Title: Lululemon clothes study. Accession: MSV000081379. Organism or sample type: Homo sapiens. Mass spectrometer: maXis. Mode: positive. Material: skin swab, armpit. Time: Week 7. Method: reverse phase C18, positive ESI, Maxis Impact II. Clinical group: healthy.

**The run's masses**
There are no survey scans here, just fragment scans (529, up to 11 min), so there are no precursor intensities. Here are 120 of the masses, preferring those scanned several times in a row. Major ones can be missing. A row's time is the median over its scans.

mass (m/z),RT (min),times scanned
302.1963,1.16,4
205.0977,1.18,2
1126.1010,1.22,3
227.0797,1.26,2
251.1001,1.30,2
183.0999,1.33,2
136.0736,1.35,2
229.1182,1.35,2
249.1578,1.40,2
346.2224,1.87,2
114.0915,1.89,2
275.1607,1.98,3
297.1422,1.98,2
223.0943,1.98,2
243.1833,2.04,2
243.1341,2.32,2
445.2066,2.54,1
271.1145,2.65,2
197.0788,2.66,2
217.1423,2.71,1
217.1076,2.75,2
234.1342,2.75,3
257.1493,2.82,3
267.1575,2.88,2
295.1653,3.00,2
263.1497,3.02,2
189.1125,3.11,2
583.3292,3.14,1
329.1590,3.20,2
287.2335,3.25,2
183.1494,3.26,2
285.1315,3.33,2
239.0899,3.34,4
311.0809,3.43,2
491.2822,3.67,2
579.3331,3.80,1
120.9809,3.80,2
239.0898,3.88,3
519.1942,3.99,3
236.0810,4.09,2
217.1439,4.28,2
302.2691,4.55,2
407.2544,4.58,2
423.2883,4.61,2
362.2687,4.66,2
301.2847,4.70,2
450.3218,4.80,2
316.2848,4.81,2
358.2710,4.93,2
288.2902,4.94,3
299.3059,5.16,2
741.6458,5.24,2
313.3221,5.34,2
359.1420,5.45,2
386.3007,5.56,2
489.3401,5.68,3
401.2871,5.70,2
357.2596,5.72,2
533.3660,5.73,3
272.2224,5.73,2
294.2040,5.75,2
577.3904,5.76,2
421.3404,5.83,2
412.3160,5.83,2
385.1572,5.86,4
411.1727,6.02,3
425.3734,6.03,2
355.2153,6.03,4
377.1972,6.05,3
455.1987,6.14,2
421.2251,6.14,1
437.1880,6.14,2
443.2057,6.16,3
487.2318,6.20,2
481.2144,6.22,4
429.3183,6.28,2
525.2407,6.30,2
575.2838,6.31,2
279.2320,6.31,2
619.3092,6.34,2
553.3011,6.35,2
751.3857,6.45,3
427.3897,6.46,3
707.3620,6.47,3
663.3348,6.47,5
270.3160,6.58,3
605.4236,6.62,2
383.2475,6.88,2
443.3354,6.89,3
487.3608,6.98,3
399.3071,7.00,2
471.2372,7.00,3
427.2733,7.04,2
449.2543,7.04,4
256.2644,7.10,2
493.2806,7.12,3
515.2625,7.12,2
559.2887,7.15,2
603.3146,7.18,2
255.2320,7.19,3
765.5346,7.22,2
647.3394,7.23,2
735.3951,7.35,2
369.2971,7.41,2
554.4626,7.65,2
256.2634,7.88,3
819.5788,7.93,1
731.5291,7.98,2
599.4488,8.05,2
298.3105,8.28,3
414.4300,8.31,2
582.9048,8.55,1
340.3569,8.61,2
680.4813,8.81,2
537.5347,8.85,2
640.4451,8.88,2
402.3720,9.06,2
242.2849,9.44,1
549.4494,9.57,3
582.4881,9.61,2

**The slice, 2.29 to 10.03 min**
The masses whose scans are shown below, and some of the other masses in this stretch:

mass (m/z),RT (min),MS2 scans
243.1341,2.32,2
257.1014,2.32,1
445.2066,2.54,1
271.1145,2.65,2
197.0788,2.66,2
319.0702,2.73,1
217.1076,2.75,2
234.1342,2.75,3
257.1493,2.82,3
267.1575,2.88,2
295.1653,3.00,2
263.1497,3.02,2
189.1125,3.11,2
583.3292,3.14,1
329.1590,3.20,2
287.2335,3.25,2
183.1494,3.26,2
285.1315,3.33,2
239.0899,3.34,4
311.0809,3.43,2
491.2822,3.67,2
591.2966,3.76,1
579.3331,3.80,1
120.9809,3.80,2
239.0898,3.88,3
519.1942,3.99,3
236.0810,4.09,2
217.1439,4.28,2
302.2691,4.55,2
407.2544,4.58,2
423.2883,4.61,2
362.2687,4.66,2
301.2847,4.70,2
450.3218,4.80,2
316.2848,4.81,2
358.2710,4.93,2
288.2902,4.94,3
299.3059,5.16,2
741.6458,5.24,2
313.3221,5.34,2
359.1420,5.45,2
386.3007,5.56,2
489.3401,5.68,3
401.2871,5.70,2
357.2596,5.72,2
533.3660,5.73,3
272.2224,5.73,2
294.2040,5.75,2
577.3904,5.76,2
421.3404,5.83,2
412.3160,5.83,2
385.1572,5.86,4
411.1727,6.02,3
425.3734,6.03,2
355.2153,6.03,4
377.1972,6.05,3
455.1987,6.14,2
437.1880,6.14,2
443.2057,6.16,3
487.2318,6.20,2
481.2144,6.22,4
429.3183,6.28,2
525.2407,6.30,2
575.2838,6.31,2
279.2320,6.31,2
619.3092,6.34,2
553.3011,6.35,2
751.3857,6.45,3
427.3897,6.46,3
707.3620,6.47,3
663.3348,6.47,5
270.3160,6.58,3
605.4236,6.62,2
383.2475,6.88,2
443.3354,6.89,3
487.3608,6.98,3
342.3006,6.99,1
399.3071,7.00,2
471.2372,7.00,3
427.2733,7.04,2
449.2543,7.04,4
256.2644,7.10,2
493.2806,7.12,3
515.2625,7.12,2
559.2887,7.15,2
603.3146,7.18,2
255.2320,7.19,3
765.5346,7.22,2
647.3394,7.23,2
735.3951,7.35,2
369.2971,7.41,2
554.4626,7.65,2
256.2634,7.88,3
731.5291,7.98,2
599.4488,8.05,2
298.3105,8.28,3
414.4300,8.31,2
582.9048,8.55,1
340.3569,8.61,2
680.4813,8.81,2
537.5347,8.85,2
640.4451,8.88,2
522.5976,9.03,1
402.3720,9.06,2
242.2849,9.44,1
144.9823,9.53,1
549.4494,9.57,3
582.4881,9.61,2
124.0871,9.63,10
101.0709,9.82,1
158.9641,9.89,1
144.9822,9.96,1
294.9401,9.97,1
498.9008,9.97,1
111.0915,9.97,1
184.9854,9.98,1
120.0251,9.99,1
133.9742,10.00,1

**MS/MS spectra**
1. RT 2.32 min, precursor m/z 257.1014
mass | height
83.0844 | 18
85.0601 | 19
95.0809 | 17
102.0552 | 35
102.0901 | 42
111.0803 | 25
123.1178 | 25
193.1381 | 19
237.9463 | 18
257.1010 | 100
Fragments with one fitting formula: 123.1178 C9H15+, 102.0552 C4H8NO2+, 83.0844 C6H11+. Formula: undetermined. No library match.

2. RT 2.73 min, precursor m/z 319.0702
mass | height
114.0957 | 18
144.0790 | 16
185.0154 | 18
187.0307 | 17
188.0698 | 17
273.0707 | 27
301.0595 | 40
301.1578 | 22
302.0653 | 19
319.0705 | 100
Precursor loses H2O to 301.0595, C5H8O4 to 187.0307. Formula: undetermined. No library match.

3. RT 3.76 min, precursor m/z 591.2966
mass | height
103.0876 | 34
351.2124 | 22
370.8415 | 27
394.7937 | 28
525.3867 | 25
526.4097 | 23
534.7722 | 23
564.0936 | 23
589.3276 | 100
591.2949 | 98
Fragments with one fitting formula: 103.0876 C4H11N2O+. Formula: undetermined. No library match.

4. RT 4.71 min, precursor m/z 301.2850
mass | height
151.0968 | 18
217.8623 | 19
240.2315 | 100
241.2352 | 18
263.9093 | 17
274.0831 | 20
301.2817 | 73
Best ion formula, uncertain: C17H37N2O2+. (p = 0.57).
Possible structures for C17H36N2O2 [M+H]+ (probability):
- 0.46 lauramidopropyl dimethylamine oxide, CCCCCCCCCCCC(=O)NCCC[N+](C)(C)[O-]
- 0.54 something else
Annotated peaks:
- m/z 301.2817 precursor
- m/z 240.2315 C15H30NO+ (loss of C2H7NO)

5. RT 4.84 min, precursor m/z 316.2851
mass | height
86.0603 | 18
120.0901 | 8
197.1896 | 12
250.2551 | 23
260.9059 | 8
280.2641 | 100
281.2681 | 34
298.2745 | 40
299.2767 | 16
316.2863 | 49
Best ion formula, uncertain: C18H38NO3+. (p = 0.89).
Annotated peaks:
- m/z 316.2863 precursor
- m/z 298.2745 C18H36NO2+ (loss of H2O)
- m/z 280.2641 C18H34NO+ (loss of 2 H2O)
- m/z 250.2551 C17H32N+
- m/z 197.1896 C13H25O+
- m/z 86.0603 C4H8NO+

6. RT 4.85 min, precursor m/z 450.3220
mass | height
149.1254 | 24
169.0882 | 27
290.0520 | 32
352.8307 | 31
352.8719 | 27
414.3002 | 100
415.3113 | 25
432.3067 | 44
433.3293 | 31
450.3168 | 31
Best ion formula, uncertain: C26H44NO5+. Some main peaks are unassigned, so the spectrum may be mixed.

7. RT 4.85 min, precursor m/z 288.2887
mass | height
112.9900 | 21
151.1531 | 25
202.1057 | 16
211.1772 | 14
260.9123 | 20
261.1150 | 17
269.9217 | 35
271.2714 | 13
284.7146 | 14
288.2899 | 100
Best ion formula, uncertain: C17H38NO2+. A better scan would help confirm this. Some main peaks are unassigned, so the spectrum may be mixed.

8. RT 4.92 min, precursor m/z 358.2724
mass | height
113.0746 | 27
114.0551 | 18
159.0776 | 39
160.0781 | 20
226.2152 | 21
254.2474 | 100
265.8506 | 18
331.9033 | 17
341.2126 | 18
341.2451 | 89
Likely formula C18H35N3O4 ([M+H]+, ion C18H36N3O4+). (p = 0.71).
Annotated peaks:
- m/z 341.2451 C18H33N2O4+ (loss of NH3)
- m/z 254.2474 C16H32NO+
- m/z 226.2152 C14H28NO+
- m/z 159.0776 C6H11N2O3+
- m/z 114.0551 C5H8NO2+

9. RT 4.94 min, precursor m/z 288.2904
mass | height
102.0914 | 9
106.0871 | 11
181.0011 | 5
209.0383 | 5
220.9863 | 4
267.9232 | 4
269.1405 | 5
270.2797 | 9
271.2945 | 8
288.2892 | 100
The ion is C17H38NO2+.

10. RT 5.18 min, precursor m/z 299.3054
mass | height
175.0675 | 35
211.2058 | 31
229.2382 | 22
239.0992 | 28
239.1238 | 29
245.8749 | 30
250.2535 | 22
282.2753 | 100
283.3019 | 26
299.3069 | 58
Best ion formula, uncertain: C18H39N2O+. A better scan would help confirm this.

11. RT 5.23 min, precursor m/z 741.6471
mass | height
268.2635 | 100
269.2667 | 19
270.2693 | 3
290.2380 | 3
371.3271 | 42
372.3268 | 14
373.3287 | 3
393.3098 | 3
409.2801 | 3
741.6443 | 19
Best ion formula, uncertain: C42H85N4O6+. (p = 0.81).
Annotated peaks:
- m/z 741.6443 precursor
- m/z 372.3268 C25H42NO+
- m/z 268.2635 C17H34NO+

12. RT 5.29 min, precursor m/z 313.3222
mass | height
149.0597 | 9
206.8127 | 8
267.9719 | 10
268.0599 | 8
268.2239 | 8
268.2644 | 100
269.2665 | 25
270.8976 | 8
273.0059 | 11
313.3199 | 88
Likely formula C19H40N2O ([M+H]+, ion C19H41N2O+). A better scan would help confirm this. (p = 0.73).
Possible structures for C19H40N2O [M+H]+ (probability):
- 0.11 N-[3-(dimethylamino)propyl]tetradecanamide, CCCCCCCCCCCCCC(=O)NCCCN(C)C
- 0.89 something else
Annotated peaks:
- m/z 313.3199 precursor
- m/z 268.2644 C17H34NO+ (loss of C2H7N)

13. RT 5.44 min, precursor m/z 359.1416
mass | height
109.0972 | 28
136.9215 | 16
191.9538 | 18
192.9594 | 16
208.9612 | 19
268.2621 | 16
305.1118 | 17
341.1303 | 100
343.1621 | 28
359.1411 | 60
Precursor loses H2O to 341.1303, 3 H2O to 305.1118. Formula: undetermined. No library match.

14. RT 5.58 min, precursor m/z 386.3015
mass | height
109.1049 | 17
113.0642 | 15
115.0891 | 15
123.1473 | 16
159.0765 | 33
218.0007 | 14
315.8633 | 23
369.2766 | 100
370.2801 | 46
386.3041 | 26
The ion is C20H40N3O4+. A better scan would help confirm this.

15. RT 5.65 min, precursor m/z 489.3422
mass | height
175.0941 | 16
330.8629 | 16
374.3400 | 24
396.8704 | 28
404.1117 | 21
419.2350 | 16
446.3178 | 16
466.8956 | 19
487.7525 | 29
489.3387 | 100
Best ion formula, uncertain: C26H49O8+. This ion alone may not settle the call. Some main peaks are unassigned, so the spectrum may be mixed.

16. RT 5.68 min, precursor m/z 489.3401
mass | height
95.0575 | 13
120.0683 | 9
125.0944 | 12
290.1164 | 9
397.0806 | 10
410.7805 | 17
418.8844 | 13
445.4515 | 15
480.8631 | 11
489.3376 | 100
Best ion formula, uncertain: C26H49O8+. This ion alone may not settle the call.

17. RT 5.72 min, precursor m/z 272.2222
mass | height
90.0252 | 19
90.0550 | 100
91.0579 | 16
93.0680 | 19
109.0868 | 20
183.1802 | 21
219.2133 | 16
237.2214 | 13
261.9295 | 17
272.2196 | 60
Likely formula C15H29NO3 ([M+H]+, ion C15H30NO3+). (p = 0.88). Class: Carboxylic acids and derivatives.
Annotated peaks:
- m/z 272.2196 precursor
- m/z 93.0680 C7H9+
- m/z 90.0550 C3H8NO2+

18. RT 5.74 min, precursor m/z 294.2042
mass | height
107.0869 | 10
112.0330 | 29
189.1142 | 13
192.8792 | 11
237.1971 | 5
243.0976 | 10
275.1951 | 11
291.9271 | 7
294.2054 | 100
Comes out with scan 17, and together they fit one molecule, C15H29NO3, as [M+H]+ there and [M+Na]+ here. So this ion is probably C15H29NNaO3+.

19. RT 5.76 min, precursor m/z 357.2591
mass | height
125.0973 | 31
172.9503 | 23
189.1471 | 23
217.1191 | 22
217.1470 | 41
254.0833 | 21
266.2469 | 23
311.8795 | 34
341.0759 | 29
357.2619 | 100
Best ion formula, uncertain: C18H38NaO5+. This ion alone may not settle the call. Some main peaks are unassigned, so the spectrum may be mixed.

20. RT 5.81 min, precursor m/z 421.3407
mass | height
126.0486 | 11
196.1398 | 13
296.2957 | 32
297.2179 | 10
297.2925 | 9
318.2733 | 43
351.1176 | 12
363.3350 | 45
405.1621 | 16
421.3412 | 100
The ion is C23H46N2NaO3+. This ion alone may not settle the call.

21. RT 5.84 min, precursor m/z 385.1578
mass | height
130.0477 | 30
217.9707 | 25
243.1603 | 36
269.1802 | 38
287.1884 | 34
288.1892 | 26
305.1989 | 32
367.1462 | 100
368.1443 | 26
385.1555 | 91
Precursor loses H2O to 367.1462, SO3 to 305.1989. Formula: undetermined. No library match.

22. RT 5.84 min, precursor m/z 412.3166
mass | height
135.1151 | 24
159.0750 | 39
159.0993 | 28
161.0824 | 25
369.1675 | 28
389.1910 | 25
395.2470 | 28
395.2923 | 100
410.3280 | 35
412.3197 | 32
The ion is C22H42N3O4+. A better scan would help confirm this.

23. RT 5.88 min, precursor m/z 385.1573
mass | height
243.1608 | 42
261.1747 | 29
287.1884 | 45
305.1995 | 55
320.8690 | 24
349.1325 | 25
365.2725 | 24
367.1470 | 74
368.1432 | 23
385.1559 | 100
Precursor loses H2O to 367.1470, SO3 to 305.1995. Formula: undetermined. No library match.

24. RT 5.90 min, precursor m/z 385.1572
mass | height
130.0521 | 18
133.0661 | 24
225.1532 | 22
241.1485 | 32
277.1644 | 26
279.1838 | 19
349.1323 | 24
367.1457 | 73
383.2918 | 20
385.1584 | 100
Precursor loses H2O to 367.1457. Formula: undetermined. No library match.

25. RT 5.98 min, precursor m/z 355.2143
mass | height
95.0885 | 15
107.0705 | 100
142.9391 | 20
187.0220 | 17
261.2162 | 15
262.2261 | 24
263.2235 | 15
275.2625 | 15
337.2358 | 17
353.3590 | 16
Best ion formula, uncertain: C16H35O6S+. A better scan would help confirm this. Some main peaks are unassigned, so the spectrum may be mixed.

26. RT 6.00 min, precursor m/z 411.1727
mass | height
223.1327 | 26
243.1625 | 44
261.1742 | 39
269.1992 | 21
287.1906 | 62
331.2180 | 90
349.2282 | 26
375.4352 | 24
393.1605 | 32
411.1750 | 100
Precursor loses H2O to 393.1605, SO3 to 331.2180. Candidate ion formulas, none certain: C23H27N2O3S+ 0.31. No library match.

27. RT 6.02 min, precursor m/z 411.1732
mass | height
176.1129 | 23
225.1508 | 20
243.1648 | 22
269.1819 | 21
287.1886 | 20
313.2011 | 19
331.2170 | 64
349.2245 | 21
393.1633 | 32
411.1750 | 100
Precursor loses H2O to 393.1633, SO3 to 331.2170. Formula: undetermined. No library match.

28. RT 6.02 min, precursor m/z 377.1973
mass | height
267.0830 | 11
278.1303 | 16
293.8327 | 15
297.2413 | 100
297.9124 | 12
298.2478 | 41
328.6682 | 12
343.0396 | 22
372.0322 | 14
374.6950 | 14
The ion is C16H34NaO6S+. A better scan would help confirm this.

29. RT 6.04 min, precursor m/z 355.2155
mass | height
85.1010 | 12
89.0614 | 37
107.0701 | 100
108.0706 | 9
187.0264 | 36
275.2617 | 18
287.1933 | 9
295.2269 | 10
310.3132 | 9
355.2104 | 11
[M+H]+ of C16H34O6S; probably 2-(2-dodecoxyethoxy)ethyl hydrogen sulfate, CCCCCCCCCCCCOCCOCCOS(=O)(=O)O or a near isomer. (p = 0.71). Class: Organic sulfuric acids and derivatives. A better scan would help confirm this.
Annotated peaks:
- m/z 187.0264 C4H11O6S+
- m/z 107.0701 C4H11O3+
- m/z 89.0614 C4H9O2+
- m/z 85.1010 C6H13+

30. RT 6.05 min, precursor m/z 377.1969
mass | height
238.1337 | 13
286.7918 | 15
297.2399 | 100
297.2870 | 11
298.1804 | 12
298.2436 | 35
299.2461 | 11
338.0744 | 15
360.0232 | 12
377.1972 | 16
Appears at about the same time as scan 29, and the two masses fit one molecule, C16H34O6S, as [M+H]+ there and [M+Na]+ here. The ion is then C16H34NaO6S+.

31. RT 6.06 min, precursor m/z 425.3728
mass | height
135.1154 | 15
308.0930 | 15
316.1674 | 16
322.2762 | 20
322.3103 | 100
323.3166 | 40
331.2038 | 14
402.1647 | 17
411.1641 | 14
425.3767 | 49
Best ion formula, uncertain: C25H49N2O3+.

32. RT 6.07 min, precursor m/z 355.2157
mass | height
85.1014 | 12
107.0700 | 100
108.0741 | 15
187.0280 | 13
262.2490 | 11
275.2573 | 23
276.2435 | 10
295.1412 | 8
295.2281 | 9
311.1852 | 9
[M+H]+ of C16H34O6S; probably 2-(2-dodecoxyethoxy)ethyl hydrogen sulfate, CCCCCCCCCCCCOCCOCCOS(=O)(=O)O or a near isomer. (p = 0.70). Class: Organic sulfuric acids and derivatives. A better scan would help confirm this.
Annotated peaks:
- m/z 311.1852 C14H31O5S+ (loss of C2H4O)
- m/z 275.2573 C16H35O3+ (loss of SO3)
- m/z 187.0280 C4H11O6S+
- m/z 107.0700 C4H11O3+
- m/z 85.1014 C6H13+

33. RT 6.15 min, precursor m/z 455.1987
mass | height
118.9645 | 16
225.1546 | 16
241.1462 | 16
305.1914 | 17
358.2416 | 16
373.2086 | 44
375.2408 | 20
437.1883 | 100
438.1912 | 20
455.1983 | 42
Precursor loses H2O to 437.1883, SO3 to 375.2408. Formula: undetermined. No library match.

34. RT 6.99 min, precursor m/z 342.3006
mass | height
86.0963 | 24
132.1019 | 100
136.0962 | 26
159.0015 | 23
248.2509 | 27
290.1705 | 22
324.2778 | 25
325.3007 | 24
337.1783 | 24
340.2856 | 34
Best ion formula, uncertain: C20H40NO3+. (p = 0.79).
Possible structures for C20H39NO3 [M+H]+ (probability):
- 0.04 Leu-C14:0, CCCCCCCCCCCCCC(=O)NC(CC(C)C)C(=O)O
- 0.04 2-(tetradecanoylamino)hexanoic acid, CCCCCCCCCCCCCC(=O)NC(CCCC)C(=O)O
- 0.92 something else
Annotated peaks:
- m/z 136.0962 C5H14NO3+
- m/z 132.1019 C6H14NO2+
- m/z 86.0963 C5H12N+

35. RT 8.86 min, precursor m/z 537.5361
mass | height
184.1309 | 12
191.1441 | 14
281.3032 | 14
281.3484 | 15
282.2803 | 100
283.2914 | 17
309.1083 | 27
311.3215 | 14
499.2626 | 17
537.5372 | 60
Tentatively N-[2-(hexadecanoylamino)ethyl]hexadecanamide, CCCCCCCCCCCCCCCC(=O)NCCNC(=O)CCCCCCCCCCCCCCC or a related isomer (C34H68N2O2, [M+H]+). (p = 0.59). Class: Fatty Acyls. A better scan would help confirm this.
Annotated peaks:
- m/z 537.5372 precursor
- m/z 282.2803 C18H36NO+
- m/z 191.1441 C13H19O+

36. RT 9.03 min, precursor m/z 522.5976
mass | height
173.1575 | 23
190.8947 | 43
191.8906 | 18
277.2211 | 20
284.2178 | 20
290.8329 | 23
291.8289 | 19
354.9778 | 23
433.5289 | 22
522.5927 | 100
Best ion formula, uncertain: C36H76N+. A better scan would help confirm this. Some main peaks are unassigned, so the spectrum may be mixed.

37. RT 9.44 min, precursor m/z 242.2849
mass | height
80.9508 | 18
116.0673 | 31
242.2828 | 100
Best ion formula, uncertain: C16H36N+. A better scan would help confirm this.

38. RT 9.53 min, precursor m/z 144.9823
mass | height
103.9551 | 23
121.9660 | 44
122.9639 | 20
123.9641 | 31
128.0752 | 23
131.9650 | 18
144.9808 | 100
Likely inorganic or metal-containing ion. (p = 0.80)

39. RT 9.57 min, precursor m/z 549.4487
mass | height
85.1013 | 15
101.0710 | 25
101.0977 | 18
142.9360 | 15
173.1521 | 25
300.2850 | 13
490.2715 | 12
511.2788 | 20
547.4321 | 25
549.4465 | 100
Fragments with one fitting formula: 101.0977 C6H13O+, 101.0710 C4H9N2O+, 85.1013 C6H13+. Formula: undetermined. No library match.

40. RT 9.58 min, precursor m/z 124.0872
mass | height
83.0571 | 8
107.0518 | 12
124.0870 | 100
The ion is C6H10N3+. A better scan would help confirm this.

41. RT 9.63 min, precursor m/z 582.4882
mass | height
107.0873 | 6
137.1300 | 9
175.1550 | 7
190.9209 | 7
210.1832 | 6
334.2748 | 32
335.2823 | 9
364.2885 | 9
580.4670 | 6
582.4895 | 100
Fragments with one fitting formula: 107.0873 C8H11+. Formula: undetermined. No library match.

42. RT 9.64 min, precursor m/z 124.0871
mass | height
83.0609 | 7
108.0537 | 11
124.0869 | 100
The ion is C6H10N3+. A better scan would help confirm this.

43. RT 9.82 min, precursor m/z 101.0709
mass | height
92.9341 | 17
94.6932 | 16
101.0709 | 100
Best ion formula, uncertain: C4H9N2O+. A better scan would help confirm this.

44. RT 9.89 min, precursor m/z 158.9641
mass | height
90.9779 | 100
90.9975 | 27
Likely salt cluster ion. A better scan would help confirm this. (p = 0.95)

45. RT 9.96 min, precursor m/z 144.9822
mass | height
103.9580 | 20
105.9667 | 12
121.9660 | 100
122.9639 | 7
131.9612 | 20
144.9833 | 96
Likely inorganic or metal-containing ion. (p = 0.80)

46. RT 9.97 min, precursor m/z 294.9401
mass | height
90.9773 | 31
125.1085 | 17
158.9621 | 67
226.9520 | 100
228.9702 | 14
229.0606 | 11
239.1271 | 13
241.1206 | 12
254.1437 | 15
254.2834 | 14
Likely salt cluster ion. (p = 0.80)

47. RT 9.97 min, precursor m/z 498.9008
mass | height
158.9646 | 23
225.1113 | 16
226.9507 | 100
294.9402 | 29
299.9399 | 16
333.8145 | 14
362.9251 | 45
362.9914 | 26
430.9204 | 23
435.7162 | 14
Likely salt cluster ion. A better scan would help confirm this. (p = 0.77)

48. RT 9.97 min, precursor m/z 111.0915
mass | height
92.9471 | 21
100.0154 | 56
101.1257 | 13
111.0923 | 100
Best ion formula, uncertain: C6H11N2+.

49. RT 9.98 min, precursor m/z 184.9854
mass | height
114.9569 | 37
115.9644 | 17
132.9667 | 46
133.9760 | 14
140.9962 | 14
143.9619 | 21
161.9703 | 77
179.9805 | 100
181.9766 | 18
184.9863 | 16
Likely inorganic or metal-containing ion. (p = 0.80)

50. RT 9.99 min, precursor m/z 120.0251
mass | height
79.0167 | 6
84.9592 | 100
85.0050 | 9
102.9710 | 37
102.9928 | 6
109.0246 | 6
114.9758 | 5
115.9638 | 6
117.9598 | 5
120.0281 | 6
Likely inorganic or metal-containing ion. (p = 0.80)

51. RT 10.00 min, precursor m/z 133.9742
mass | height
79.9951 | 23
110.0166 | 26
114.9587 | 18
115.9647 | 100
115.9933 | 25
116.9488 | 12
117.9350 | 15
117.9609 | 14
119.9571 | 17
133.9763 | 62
Precursor loses NH3 to 116.9488, H2O to 115.9647. Formula: undetermined. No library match.

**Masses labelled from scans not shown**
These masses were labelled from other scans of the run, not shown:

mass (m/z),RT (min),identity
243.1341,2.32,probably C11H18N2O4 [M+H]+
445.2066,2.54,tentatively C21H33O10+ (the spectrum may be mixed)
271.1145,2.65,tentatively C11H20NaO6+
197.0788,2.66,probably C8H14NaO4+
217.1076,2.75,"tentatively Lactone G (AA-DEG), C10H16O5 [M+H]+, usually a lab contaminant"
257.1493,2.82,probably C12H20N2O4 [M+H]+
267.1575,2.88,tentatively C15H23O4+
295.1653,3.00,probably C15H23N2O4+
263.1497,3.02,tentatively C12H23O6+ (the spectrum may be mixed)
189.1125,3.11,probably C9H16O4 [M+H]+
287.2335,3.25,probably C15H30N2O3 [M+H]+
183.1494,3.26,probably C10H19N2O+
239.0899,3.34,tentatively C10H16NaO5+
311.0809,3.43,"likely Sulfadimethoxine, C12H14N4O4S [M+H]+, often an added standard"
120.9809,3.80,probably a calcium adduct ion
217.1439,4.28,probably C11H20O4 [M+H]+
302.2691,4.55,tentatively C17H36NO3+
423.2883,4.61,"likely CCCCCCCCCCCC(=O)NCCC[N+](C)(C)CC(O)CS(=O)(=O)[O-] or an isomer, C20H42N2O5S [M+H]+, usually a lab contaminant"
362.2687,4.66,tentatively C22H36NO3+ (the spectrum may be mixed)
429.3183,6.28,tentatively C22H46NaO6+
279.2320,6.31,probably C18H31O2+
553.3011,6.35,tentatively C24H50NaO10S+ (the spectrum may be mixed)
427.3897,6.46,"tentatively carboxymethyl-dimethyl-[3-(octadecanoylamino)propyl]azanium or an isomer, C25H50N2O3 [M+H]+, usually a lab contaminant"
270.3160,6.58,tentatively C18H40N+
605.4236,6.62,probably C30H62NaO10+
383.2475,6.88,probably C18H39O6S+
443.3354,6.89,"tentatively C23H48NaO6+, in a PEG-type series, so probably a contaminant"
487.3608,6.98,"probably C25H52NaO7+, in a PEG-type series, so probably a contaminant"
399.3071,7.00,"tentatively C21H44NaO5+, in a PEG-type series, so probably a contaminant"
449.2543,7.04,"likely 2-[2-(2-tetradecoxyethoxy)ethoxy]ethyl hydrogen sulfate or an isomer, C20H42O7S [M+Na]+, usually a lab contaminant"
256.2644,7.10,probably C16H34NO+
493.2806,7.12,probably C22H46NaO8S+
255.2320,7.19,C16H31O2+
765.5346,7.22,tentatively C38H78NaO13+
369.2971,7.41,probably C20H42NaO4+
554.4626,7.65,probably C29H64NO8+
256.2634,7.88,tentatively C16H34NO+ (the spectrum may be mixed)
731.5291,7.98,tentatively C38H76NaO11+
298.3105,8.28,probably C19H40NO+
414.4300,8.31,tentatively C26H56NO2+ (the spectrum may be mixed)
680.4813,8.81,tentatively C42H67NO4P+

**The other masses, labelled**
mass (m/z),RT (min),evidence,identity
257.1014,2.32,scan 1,unknown
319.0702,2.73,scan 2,unknown
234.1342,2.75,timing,"probably [M+NH4]+ of the molecule that gives 217.1076 (tentatively Lactone G (AA-DEG)), usually a lab contaminant"
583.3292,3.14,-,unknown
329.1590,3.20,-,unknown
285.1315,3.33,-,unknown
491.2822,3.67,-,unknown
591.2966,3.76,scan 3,unknown
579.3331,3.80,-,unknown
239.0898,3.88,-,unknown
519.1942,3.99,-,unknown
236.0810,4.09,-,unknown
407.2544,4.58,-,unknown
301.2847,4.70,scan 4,tentatively C17H37N2O2+
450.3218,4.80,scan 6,tentatively C26H44NO5+ (the spectrum may be mixed)
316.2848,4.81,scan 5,tentatively C18H38NO3+
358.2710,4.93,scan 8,probably C18H35N3O4 [M+H]+
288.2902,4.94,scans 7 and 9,tentatively C17H38NO2+ (the spectrum may be mixed)
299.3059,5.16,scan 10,tentatively C18H39N2O+
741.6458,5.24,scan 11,tentatively C42H85N4O6+
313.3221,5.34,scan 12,probably C19H40N2O [M+H]+
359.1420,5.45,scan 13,unknown
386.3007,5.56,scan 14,probably C20H40N3O4+
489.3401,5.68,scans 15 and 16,"tentatively C26H49O8+ (the spectrum may be mixed), in a PEG-type series, so probably a contaminant"
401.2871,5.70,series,"probably a PEG-type polymer or detergent, one of a series 44.026 Da apart in neutral mass"
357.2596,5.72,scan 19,"tentatively C18H38NaO5+ (the spectrum may be mixed), in a PEG-type series, so probably a contaminant"
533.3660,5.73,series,"probably a PEG-type polymer or detergent, one of a series 44.026 Da apart in neutral mass"
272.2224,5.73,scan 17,probably C15H29NO3 [M+H]+
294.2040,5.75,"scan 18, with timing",probably [M+Na]+ of the molecule that gives 272.2224 (C15H29NO3)
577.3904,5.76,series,"probably a PEG-type polymer or detergent, one of a series 44.026 Da apart in neutral mass"
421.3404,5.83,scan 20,probably C23H46N2NaO3+
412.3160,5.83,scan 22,probably C22H42N3O4+
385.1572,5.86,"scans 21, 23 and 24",unknown
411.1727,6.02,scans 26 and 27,unknown
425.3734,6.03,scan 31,tentatively C25H49N2O3+
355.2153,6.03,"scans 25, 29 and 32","likely 2-(2-dodecoxyethoxy)ethyl hydrogen sulfate or an isomer, C16H34O6S [M+H]+, usually a lab contaminant"
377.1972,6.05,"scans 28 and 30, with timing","probably [M+Na]+ of the molecule that gives 355.2153 (likely 2-(2-dodecoxyethoxy)ethyl hydrogen sulfate or an isomer), usually a lab contaminant"
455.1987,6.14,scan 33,unknown
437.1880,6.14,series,"probably a PEG-type polymer or detergent, one of a series 44.026 Da apart in neutral mass"
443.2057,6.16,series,"probably a PEG-type polymer or detergent, one of a series 44.026 Da apart in neutral mass"
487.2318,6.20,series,"probably a PEG-type polymer or detergent, one of a series 44.026 Da apart in neutral mass"
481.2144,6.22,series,"probably a PEG-type polymer or detergent, one of a series 44.026 Da apart in neutral mass"
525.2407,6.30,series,"probably a PEG-type polymer or detergent, one of a series 44.026 Da apart in neutral mass"
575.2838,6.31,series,"probably a PEG-type polymer or detergent, one of a series 44.026 Da apart in neutral mass"
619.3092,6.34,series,"probably a PEG-type polymer or detergent, one of a series 44.026 Da apart in neutral mass"
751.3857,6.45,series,"probably a PEG-type polymer or detergent, one of a series 44.026 Da apart in neutral mass"
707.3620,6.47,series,"probably a PEG-type polymer or detergent, one of a series 44.026 Da apart in neutral mass"
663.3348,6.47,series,"probably a PEG-type polymer or detergent, one of a series 44.026 Da apart in neutral mass"
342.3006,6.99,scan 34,tentatively C20H40NO3+
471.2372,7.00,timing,"probably [M+2Na-H]+ of the molecule that gives 449.2543 (C20H42O7S), usually a lab contaminant"
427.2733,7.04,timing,"probably [M+H]+ of the molecule that gives 449.2543 (C20H42O7S), usually a lab contaminant"
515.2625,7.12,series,"probably a PEG-type polymer or detergent, one of a series 44.026 Da apart in neutral mass"
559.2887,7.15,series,"probably a PEG-type polymer or detergent, one of a series 44.026 Da apart in neutral mass"
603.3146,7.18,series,"probably a PEG-type polymer or detergent, one of a series 44.026 Da apart in neutral mass"
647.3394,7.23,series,"probably a PEG-type polymer or detergent, one of a series 44.026 Da apart in neutral mass"
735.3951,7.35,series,"probably a PEG-type polymer or detergent, one of a series 44.026 Da apart in neutral mass"
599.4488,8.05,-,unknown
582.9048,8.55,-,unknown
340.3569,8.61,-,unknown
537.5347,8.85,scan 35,"tentatively N-[2-(hexadecanoylamino)ethyl]hexadecanamide or an isomer, C34H68N2O2 [M+H]+, usually a lab contaminant"
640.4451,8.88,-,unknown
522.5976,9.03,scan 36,tentatively C36H76N+ (the spectrum may be mixed)
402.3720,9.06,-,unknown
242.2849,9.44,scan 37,tentatively C16H36N+
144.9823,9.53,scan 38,probably an inorganic or metal-containing ion
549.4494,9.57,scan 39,unknown
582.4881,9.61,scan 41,unknown
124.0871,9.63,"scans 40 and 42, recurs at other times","probably C6H10N3+ (perhaps background, or a peak's tail)"
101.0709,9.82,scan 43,tentatively C4H9N2O+
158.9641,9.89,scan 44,probably a salt cluster ion
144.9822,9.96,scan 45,probably an inorganic or metal-containing ion
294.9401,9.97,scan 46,probably a salt cluster ion
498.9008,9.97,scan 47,probably a salt cluster ion
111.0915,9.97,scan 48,tentatively C6H11N2+
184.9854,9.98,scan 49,probably an inorganic or metal-containing ion
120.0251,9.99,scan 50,probably an inorganic or metal-containing ion
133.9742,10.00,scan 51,unknown

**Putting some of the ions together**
- At 2.75 min, 2 masses probably come from one molecule, tentatively Lactone G (AA-DEG) (C10H16O5), usually a lab contaminant: 217.1076 [M+H]+ and 234.1342 [M+NH4]+.
- At 5.73 min, 2 masses probably come from one molecule, C15H29NO3: 272.2224 [M+H]+ and 294.2040 [M+Na]+.
- At 6.03 min, 2 masses probably come from one molecule, likely 2-(2-dodecoxyethoxy)ethyl hydrogen sulfate or an isomer (C16H34O6S), usually a lab contaminant: 355.2153 [M+H]+ and 377.1972 [M+Na]+.
- At 7.04 min, 3 masses probably come from one molecule, likely 2-[2-(2-tetradecoxyethoxy)ethoxy]ethyl hydrogen sulfate or an isomer (C20H42O7S), usually a lab contaminant: 449.2543 [M+Na]+, 427.2733 [M+H]+ and 471.2372 [M+2Na-H]+.